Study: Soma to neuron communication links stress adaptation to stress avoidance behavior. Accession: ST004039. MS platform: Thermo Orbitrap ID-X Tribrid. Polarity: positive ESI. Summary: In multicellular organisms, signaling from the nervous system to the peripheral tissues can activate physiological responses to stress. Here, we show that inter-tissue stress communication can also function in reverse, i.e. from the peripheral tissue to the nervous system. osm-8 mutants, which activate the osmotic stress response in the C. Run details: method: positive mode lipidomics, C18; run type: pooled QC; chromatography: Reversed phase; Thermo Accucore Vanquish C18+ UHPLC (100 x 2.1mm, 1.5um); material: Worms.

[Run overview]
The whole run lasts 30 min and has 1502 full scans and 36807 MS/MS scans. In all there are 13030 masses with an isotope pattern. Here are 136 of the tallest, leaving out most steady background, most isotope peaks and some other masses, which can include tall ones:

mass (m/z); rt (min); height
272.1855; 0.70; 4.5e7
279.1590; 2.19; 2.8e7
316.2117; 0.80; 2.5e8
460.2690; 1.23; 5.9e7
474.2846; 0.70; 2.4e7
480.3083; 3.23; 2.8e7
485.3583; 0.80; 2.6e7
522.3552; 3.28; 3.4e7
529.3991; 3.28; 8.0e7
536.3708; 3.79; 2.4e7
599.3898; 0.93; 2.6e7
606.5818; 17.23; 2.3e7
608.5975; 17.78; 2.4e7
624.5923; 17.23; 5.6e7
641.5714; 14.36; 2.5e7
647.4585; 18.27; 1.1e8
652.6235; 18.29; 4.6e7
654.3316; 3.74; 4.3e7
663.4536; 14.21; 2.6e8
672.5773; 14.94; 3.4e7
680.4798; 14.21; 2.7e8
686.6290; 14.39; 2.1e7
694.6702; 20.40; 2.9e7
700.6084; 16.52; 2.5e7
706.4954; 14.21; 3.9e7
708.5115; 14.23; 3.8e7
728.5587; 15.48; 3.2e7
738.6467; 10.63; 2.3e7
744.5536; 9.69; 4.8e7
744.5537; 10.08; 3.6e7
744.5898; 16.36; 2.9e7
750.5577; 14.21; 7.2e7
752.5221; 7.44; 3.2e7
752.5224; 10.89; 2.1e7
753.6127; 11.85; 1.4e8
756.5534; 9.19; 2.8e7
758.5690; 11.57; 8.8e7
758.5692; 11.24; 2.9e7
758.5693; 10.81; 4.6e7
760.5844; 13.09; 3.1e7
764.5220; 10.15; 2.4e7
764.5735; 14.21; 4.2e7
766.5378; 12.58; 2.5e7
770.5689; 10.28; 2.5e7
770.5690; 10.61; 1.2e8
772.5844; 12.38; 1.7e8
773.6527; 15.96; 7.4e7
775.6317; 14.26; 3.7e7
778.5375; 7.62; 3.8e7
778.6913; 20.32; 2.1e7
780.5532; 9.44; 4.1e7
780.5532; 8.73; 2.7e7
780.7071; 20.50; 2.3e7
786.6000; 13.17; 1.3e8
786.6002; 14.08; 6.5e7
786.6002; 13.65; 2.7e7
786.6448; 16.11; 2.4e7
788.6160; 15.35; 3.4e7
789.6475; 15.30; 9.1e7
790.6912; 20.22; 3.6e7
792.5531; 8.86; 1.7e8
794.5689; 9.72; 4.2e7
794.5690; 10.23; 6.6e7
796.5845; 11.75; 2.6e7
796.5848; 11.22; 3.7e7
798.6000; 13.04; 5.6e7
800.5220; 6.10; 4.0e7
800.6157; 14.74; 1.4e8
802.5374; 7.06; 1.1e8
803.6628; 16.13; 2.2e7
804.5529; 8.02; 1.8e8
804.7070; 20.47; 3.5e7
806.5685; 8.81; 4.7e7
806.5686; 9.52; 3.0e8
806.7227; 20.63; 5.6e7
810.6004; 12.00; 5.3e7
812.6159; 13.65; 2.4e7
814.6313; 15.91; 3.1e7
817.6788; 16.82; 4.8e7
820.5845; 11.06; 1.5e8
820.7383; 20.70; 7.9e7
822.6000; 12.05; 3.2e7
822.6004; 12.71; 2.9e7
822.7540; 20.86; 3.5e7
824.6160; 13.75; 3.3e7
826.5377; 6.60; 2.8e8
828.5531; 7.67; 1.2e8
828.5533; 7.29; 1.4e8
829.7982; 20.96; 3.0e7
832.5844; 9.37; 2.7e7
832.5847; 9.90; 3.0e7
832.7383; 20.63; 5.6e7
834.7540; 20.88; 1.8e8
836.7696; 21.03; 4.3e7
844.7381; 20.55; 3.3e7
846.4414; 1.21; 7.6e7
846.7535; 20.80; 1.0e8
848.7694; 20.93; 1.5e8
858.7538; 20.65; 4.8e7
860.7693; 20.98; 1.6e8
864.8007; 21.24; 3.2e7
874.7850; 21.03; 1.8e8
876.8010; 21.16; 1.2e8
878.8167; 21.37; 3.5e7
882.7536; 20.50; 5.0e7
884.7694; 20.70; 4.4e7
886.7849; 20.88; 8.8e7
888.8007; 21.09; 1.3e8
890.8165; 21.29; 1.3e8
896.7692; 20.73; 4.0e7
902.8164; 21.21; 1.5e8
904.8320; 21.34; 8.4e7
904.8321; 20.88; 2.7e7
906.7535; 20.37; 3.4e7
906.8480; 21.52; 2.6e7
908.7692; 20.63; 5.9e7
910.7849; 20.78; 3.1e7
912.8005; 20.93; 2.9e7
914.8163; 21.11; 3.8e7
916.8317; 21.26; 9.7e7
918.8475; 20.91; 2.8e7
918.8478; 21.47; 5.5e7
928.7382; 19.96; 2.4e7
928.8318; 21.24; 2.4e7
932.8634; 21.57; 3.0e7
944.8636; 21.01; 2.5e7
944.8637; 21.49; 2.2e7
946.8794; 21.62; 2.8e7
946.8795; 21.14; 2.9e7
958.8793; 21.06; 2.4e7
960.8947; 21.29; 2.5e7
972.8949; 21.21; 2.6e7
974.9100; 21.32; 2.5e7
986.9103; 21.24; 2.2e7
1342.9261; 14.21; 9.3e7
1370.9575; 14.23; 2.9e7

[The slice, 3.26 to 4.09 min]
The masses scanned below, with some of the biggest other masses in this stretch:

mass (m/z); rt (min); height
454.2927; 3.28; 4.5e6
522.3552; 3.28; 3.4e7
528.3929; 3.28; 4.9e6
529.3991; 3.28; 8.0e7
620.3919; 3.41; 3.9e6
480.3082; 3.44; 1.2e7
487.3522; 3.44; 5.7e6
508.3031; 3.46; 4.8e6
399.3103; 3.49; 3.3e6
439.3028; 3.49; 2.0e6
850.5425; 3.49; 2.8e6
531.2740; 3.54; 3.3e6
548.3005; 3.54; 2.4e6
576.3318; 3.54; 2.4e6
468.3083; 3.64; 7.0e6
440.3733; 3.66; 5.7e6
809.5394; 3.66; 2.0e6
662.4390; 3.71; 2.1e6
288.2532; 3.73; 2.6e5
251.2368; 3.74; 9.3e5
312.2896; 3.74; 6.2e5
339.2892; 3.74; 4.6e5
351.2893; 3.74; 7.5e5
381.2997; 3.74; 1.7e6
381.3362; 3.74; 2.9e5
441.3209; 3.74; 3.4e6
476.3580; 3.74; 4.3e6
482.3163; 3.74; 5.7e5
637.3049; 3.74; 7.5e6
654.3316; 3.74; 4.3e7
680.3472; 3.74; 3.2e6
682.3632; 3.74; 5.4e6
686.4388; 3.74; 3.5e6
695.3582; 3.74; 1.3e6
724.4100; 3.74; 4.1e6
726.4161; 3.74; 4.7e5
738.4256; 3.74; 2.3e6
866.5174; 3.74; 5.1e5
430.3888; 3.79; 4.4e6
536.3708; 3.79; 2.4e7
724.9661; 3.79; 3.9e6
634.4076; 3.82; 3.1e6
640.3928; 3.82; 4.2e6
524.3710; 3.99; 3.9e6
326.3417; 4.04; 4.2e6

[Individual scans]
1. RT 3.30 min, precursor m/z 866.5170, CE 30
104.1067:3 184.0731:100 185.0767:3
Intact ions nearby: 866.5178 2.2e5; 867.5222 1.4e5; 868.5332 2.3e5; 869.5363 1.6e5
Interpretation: Tentative composition C46H77NO12P+.
Chance of each structure for C46H76NO12P [M+H]+: CCC=CCC(O)C=CC=CC=CC=CC(O)C(O)CCCC(=O)OCC(COP(=O)([O-])OCC[N+](C)(C)C)OC(=O)CCCCCCCCc1oc(CCC)c(C)c1C, p=22%; CCC=CCC(O)C=CC=CC=CC=CC(O)C(O)CCCC(=O)OC(COC(=O)CCCCCCCCc1oc(CCC)c(C)c1C)COP(=O)([O-])OCC[N+](C)(C)C, p=20%; other, p=58%
Annotated peaks: 184.0731: C5H15NO4P+

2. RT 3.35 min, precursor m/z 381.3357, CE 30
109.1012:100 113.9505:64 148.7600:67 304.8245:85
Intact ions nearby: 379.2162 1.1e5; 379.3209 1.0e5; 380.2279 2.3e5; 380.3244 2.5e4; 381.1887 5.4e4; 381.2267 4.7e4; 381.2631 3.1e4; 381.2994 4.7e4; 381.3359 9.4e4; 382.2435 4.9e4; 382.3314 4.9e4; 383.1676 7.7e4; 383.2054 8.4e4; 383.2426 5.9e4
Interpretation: Tentative composition C24H45O3+. This scan alone may not settle the call. Some main peaks are unassigned, so the spectrum may be mixed. The spectrum may be mixed.

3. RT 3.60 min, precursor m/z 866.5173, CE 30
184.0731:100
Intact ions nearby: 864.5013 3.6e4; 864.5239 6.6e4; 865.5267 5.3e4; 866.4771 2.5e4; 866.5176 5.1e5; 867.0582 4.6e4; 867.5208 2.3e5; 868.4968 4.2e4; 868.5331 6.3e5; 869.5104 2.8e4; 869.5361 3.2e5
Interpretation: Tentative composition C46H77NO12P+.
Chance of each structure for C46H76NO12P [M+H]+: CCC=CCC(O)C=CC=CC=CC=CC(O)C(O)CCCC(=O)OCC(COP(=O)([O-])OCC[N+](C)(C)C)OC(=O)CCCCCCCCc1oc(CCC)c(C)c1C, p=22%; CCC=CCC(O)C=CC=CC=CC=CC(O)C(O)CCCC(=O)OC(COC(=O)CCCCCCCCc1oc(CCC)c(C)c1C)COP(=O)([O-])OCC[N+](C)(C)C, p=20%; other, p=58%
Annotated peaks: 184.0731: C5H15NO4P+

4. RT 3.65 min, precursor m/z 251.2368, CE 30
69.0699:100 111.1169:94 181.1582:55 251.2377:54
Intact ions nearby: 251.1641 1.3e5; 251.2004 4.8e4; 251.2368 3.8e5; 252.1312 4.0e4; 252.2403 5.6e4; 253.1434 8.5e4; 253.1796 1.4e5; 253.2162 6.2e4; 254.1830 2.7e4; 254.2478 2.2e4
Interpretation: Composition C17H31O+; not identified further.
Chance of each structure for C17H30O [M+H]+: bis(2,2,4,4-tetramethylcyclobutyl)methanone, CC1(C)CC(C)(C)C1C(=O)C1C(C)(C)CC1(C)C, p=5%; bis(2,2-dimethylcyclohexyl)methanone, CC1(C)CCCCC1C(=O)C1CCCCC1(C)C, p=3%; bis(1,2-dimethylcyclohexyl)methanone, CC1CCCCC1(C)C(=O)C1(C)CCCCC1C, p=3%; bis(2,6-dimethylcyclohexyl)methanone, CC1CCCC(C)C1C(=O)C1C(C)CCCC1C, p=3%; other, p=86%
Annotated peaks: 69.0699: C5H9+ (loss of C12H22O); 111.1169: C8H15+ (loss of C9H16O); 181.1582: C12H21O+ (loss of C5H10); 251.2377: C17H31O+ (precursor)

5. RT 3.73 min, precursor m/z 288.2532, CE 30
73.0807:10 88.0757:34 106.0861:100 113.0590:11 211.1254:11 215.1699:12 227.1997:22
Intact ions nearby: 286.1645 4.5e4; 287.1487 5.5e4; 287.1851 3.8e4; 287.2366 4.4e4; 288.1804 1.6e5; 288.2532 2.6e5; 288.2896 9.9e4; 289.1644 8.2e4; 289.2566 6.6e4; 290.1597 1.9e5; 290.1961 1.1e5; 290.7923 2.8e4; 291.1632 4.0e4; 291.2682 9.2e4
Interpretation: Lauryl diethanolamide, CCCCCCCCCCCC(=O)N(CCO)CCO or a close isomer (C16H33NO3, [M+H]+). Class: Fatty Acyls.
Chance of each structure for C16H33NO3 [M+H]+: Lauryl diethanolamide, CCCCCCCCCCCC(=O)N(CCO)CCO, p=16%; other, p=84%
Annotated peaks: 88.0757: C4H10NO+; 106.0861: C4H12NO2+ (loss of C12H22O); 113.0590: C6H9O2+; 227.1997: C14H27O2+ (loss of C2H7NO)

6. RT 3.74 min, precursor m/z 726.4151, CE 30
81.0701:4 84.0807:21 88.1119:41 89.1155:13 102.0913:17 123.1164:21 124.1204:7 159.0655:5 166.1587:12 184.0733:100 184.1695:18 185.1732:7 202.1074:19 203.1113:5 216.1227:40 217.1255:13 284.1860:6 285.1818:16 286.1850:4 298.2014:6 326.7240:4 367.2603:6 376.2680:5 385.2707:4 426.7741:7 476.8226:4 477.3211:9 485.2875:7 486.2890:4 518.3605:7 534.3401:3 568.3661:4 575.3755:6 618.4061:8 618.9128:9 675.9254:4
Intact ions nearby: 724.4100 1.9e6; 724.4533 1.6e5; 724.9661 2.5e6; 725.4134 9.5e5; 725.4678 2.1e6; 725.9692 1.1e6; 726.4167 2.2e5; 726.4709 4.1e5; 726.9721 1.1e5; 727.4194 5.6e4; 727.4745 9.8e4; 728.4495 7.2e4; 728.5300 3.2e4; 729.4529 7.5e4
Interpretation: By mass alone: 166.1587 C11H20N+, 123.1164 C9H15+, 102.0913 C5H12NO+, 88.1119 C5H14N+, 84.0807 C5H10N+. The spectrum may be mixed.

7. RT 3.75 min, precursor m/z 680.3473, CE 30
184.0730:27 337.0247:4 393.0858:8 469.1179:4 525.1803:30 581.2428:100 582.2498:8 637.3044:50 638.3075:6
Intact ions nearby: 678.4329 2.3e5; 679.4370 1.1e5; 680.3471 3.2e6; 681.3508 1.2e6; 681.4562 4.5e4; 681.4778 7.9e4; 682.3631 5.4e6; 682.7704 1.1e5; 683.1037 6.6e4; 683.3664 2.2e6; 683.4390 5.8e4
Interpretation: Formula candidates: C31H54NO15+ 0.18.

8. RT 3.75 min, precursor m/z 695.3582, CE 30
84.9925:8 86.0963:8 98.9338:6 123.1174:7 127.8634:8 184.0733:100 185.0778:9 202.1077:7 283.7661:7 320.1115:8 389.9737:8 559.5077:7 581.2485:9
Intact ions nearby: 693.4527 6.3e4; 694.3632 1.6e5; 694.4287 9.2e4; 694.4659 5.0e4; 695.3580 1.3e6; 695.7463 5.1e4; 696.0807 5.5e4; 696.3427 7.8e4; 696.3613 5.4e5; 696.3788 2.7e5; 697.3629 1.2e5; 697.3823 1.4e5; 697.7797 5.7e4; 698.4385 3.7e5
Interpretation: Tentative composition C35H57N2O8P2+. Another ion of the same compound would help confirm this.
Annotated peaks: 84.9925: C3HO3+; 86.0963: C5H12N+; 123.1174: C9H15+; 184.0733: C5H15NO4P+; 202.1077: C9H16NO4+

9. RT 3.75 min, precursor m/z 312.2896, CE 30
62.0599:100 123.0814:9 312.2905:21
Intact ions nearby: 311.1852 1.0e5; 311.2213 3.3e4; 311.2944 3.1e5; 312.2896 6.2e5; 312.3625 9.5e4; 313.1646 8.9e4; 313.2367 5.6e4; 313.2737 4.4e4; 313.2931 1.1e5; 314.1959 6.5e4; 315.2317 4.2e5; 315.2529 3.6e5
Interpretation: Tentative composition C19H38NO2+. This scan alone may not settle the call.
Annotated peaks: 62.0599: C2H8NO+; 312.2905: C19H38NO2+ (precursor)

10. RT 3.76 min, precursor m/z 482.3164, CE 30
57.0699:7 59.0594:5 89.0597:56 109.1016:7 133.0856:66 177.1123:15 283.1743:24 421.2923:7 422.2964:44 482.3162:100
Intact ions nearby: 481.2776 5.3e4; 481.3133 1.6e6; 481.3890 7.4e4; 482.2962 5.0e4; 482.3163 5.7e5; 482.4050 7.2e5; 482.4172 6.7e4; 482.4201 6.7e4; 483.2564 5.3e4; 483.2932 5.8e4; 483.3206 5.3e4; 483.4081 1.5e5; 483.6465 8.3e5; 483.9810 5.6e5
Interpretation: Likely formula C25H46O7 ([M+Na]+, ion C25H46NaO7+). What was isolated is the M+1 isotope of that ion. The spectrum may be mixed.

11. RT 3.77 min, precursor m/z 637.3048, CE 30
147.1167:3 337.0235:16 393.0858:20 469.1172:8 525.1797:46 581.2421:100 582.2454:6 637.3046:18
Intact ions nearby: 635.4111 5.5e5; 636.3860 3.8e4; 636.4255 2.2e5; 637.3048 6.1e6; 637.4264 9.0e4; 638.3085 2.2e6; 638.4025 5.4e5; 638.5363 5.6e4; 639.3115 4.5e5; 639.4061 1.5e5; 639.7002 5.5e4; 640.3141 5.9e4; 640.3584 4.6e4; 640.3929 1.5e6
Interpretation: Tentative composition C33H51O8P2+.
Chance of each structure for C33H50O8P2 [M+H]+: CC(C)(C)c1ccc(OP2(=O)OCC3(CO2)COP(=O)(Oc2ccc(C(C)(C)C)cc2C(C)(C)C)OC3)c(C(C)(C)C)c1, p=47%; other, p=53%
Annotated peaks: 337.0235: C11H15O8P2+; 393.0858: C15H23O8P2+; 469.1172: C21H27O8P2+ (loss of C12H24); 525.1797: C25H35O8P2+ (loss of C8H16); 581.2421: C29H43O8P2+ (loss of C4H8); 637.3046: C33H51O8P2+ (precursor)

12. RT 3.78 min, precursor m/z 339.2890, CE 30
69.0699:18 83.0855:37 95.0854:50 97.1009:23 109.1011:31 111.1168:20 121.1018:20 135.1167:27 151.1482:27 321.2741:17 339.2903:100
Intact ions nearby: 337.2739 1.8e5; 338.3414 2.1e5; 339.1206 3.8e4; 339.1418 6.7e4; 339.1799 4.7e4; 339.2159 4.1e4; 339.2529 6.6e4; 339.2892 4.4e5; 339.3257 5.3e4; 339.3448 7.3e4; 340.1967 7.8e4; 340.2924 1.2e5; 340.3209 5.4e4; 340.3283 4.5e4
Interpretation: Composition C21H39O3+; not identified further. Class: Glycerolipids. Possibly formed in the source.
Annotated peaks: 69.0699: C5H9+; 83.0855: C6H11+; 95.0854: C7H11+; 97.1009: C7H13+; 109.1011: C8H13+; 111.1168: C8H15+; 121.1018: C9H13+; 135.1167: C10H15+; 151.1482: C11H19+ (loss of C10H20O3); 339.2903: C21H39O3+ (precursor)

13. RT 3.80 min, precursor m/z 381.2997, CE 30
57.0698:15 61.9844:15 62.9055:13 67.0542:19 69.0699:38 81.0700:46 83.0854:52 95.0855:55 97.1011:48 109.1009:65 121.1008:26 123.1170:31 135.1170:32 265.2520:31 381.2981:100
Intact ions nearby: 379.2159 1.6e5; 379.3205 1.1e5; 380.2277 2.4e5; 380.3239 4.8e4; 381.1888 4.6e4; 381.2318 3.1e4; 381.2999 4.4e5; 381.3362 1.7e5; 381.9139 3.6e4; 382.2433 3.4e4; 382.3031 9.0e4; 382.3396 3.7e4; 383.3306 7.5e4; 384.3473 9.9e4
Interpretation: Composition C23H41O4+; not identified further. Class: Glycerolipids.
Annotated peaks: 57.0698: C4H9+; 67.0542: C5H7+; 69.0699: C5H9+; 81.0700: C6H9+; 83.0854: C6H11+; 95.0855: C7H11+; 97.1011: C7H13+; 109.1009: C8H13+; 121.1008: C9H13+; 123.1170: C9H15+; 135.1170: C10H15+; 265.2520: C18H33O+ (loss of C5H8O3); 381.2981: C23H41O4+ (precursor)

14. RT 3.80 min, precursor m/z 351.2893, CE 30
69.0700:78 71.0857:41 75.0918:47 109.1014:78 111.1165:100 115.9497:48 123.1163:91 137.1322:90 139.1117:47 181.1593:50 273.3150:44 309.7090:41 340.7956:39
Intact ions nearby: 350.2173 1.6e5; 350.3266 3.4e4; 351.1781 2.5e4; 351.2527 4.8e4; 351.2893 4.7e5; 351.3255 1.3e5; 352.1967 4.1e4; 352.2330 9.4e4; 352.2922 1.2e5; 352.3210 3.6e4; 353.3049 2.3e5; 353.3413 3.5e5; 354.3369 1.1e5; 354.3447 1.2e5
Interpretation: Composition C22H39O3+; not identified further.
Chance of each structure for C22H38O3 [M+H]+: 3-[(E)-octadec-1-enyl]oxolane-2,5-dione, CCCCCCCCCCCCCCCCC=CC1CC(=O)OC1=O, p=19%; 3-octadecylideneoxolane-2,5-dione, CCCCCCCCCCCCCCCCCC=C1CC(=O)OC1=O, p=12%; Tornabeatin A, CCCCCCC=CCCCCCCCC=C1CC(C)(CO)OC1=O, p=8%; other, p=61%
Annotated peaks: 69.0700: C5H9+; 71.0857: C5H11+; 109.1014: C8H13+; 111.1165: C8H15+; 123.1163: C9H15+; 137.1322: C10H17+; 139.1117: C9H15O+; 181.1593: C12H21O+ (loss of C10H18O2)

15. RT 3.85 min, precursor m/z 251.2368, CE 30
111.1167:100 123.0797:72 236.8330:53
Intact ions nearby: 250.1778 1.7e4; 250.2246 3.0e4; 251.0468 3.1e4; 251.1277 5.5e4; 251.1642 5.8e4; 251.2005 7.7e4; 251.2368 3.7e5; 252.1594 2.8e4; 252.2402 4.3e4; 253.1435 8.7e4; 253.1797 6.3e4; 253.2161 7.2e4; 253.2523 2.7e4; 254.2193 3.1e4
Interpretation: Composition C17H31O+; not identified further.
Annotated peaks: 111.1167: C8H15+ (loss of C9H16O); 123.0797: C8H11O+ (loss of C9H20)

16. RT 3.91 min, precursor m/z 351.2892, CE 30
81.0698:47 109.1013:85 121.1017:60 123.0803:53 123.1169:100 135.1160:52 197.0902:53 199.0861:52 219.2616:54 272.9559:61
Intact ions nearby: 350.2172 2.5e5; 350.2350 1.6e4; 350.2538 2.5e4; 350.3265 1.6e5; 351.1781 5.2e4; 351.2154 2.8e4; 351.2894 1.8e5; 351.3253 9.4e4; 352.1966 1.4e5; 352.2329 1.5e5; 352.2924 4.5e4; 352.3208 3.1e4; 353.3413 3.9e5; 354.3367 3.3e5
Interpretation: Composition C22H39O3+; not identified further.
Annotated peaks: 81.0698: C6H9+; 109.1013: C8H13+; 121.1017: C9H13+; 123.0803: C8H11O+; 123.1169: C9H15+; 135.1160: C10H15+

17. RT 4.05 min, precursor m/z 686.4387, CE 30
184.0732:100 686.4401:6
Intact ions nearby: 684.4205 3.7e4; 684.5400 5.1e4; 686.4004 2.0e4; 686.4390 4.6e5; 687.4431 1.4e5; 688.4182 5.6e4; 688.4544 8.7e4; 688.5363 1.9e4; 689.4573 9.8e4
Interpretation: Tentatively the lipid PS 30:2 (C36H66NO10P, [M+H-H2O]+).
Annotated peaks: 184.0732: C5H15NO4P+; 686.4401: C36H65NO9P+ (precursor)

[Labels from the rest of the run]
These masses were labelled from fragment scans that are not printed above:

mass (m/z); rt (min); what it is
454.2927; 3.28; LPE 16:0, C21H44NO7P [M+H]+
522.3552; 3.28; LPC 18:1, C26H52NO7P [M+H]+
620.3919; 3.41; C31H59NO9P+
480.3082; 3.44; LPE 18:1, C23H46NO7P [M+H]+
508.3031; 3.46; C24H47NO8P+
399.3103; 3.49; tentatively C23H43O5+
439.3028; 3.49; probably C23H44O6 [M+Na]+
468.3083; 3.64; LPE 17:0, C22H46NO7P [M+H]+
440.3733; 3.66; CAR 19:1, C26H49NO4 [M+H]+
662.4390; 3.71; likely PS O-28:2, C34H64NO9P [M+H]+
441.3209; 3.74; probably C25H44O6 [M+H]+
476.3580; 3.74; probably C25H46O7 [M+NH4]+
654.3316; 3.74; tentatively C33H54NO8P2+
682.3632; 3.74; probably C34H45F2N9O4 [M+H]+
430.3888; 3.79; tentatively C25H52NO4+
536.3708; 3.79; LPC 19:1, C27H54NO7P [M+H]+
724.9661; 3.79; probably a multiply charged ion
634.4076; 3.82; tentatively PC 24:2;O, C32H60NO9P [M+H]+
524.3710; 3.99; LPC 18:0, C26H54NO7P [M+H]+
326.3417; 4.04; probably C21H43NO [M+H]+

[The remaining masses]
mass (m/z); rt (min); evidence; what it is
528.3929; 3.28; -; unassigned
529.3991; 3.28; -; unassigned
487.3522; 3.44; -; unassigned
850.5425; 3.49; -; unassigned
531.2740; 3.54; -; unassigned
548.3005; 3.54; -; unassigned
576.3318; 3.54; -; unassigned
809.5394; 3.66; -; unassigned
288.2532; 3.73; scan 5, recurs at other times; Lauryl diethanolamide or an isomer, C16H33NO3 [M+H]+, usually a lab contaminant (perhaps background, or a peak's tail)
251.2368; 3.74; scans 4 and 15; C17H31O+
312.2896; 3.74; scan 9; tentatively C19H38NO2+
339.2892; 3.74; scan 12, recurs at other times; C21H39O3+ (perhaps background, or a peak's tail)
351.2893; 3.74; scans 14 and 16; C22H39O3+
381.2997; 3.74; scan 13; C23H41O4+
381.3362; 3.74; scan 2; tentatively C24H45O3+ (the spectrum may be mixed)
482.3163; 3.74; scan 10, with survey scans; probably an isotope peak of 481.3134
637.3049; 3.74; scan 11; tentatively C33H51O8P2+
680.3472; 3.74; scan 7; unassigned
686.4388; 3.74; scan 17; tentatively PS 30:2, C36H66NO10P [M+H-H2O]+
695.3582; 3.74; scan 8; tentatively C35H57N2O8P2+
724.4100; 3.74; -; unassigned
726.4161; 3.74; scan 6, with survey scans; probably an isotope peak of 724.4100
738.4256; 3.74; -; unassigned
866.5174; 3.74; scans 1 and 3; tentatively C46H77NO12P+
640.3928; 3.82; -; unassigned